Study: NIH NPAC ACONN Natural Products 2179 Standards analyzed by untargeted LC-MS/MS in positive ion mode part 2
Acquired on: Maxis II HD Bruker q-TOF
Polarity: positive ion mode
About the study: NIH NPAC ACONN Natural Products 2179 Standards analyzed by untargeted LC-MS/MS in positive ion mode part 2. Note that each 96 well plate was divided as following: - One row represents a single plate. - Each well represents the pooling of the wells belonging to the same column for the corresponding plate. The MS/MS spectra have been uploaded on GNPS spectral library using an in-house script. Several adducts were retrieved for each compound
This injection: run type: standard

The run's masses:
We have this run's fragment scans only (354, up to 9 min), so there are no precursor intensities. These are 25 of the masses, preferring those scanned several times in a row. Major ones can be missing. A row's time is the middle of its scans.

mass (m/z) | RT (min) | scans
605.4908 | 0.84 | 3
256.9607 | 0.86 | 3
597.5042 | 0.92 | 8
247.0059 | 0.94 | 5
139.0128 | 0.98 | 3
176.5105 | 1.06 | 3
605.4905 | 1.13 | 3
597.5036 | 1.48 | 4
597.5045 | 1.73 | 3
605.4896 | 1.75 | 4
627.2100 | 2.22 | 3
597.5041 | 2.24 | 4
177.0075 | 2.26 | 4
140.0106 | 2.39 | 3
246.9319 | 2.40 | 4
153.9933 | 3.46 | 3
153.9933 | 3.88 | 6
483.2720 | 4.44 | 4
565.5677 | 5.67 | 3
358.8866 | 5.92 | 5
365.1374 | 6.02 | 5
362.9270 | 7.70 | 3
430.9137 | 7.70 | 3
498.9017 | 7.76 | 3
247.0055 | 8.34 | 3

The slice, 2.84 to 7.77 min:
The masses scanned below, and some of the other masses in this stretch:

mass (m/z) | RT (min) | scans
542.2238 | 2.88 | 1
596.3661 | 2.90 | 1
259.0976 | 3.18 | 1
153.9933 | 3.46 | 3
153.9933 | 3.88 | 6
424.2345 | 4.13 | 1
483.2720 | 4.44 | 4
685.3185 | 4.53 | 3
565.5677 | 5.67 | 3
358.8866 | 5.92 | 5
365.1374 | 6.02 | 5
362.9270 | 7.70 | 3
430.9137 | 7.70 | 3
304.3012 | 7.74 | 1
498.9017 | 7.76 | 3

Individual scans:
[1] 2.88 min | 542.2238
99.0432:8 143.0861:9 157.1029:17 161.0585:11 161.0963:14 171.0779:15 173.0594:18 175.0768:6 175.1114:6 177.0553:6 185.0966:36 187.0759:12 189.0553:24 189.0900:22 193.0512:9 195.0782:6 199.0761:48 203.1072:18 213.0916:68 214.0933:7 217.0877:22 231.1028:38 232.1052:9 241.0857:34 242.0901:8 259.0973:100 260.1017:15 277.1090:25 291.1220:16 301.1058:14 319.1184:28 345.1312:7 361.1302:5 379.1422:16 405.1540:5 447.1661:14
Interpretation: Ion C25H36NO12+, likely [M+NH4]+ of C25H32O12; structure open. Class: Prenol lipids.
Candidates for C25H32O12 [M+NH4]+, with the chance of each:
- C=C(C)C(=O)OC1CC(C)(OC(C)=O)C2(O)CCC(C)(O)C(OC(C)=O)C23OC(=O)C(COC(C)=O)=C13 (in silico): 24%
- something else: 76%

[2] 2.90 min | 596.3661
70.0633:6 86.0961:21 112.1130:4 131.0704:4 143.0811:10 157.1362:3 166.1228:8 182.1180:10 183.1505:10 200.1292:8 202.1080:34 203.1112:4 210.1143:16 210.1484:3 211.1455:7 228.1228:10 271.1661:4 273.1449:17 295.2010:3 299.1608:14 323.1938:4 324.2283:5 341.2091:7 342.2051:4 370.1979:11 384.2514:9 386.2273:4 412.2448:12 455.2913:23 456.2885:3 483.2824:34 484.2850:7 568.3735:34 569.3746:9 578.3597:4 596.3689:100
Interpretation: Ion C29H50N5O8+, likely [M+H]+ of C29H49N5O8; structure open. Class: Peptidomimetics.
Candidates for C29H49N5O8 [M+H]+, with the chance of each:
- CCC(C)C1NC(=O)C2CCCN2C(=O)C(CC(C)CO)OC(=O)CCNC(=O)C(C)NC(=O)C(C(C)C)N(C)C1=O (in silico): 19%
- CCC(C)C1NC(=O)C(C(C)CC)NC(=O)C2CCCN2C(=O)C(CC(C)CO)OC(=O)CCNC(=O)C(C)NC1=O (in silico): 4%
- something else: 77%

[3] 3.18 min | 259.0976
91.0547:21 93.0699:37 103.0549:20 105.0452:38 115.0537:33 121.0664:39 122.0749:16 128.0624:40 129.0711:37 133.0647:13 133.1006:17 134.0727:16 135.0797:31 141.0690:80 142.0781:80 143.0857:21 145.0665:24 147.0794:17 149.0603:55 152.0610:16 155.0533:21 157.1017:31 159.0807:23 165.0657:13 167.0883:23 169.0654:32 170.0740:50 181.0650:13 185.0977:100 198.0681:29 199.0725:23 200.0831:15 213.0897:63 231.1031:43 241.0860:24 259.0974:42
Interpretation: Ion formula C15H15O4+; adduct and structure open.

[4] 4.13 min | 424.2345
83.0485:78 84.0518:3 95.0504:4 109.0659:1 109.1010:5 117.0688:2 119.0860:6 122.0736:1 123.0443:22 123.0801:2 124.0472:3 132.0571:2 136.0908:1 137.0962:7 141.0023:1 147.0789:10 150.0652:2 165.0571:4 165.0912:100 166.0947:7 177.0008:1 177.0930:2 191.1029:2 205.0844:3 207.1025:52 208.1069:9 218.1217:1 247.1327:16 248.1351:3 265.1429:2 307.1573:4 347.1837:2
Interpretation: Ion C22H34NO7+, likely [M+NH4]+ of C22H30O7; structure open.
Candidates for C22H30O7 [M+NH4]+, with the chance of each:
- CC=C(C)C(=O)OCC1=CC(OC(=O)C(C)=CC)C(C(C)C)C(OC(C)=O)C1=O: 48%
- something else: 52%

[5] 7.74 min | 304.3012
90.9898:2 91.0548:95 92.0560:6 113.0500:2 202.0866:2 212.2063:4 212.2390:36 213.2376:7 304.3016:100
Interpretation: Benzododecinium, CCCCCCCCCCCC[N+](C)(C)Cc1ccccc1 or a close isomer (C21H38N, [M]+). Class: Benzene and substituted derivatives.
Candidates for C21H38N [M]+, with the chance of each:
- Benzododecinium, CCCCCCCCCCCC[N+](C)(C)Cc1ccccc1: 48%
- something else: 52%

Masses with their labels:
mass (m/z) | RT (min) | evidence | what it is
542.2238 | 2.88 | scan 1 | probably C25H32O12 [M+NH4]+
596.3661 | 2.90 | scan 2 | probably C29H49N5O8 [M+H]+
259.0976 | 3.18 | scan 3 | C15H15O4+
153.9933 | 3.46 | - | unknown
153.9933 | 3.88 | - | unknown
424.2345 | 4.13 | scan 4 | probably C22H30O7 [M+NH4]+
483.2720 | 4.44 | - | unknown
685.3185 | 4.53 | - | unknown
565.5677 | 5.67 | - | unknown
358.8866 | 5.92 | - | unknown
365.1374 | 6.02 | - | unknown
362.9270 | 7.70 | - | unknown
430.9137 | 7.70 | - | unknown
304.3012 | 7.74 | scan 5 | Benzododecinium or an isomer, C21H38N [M]+, usually a lab contaminant
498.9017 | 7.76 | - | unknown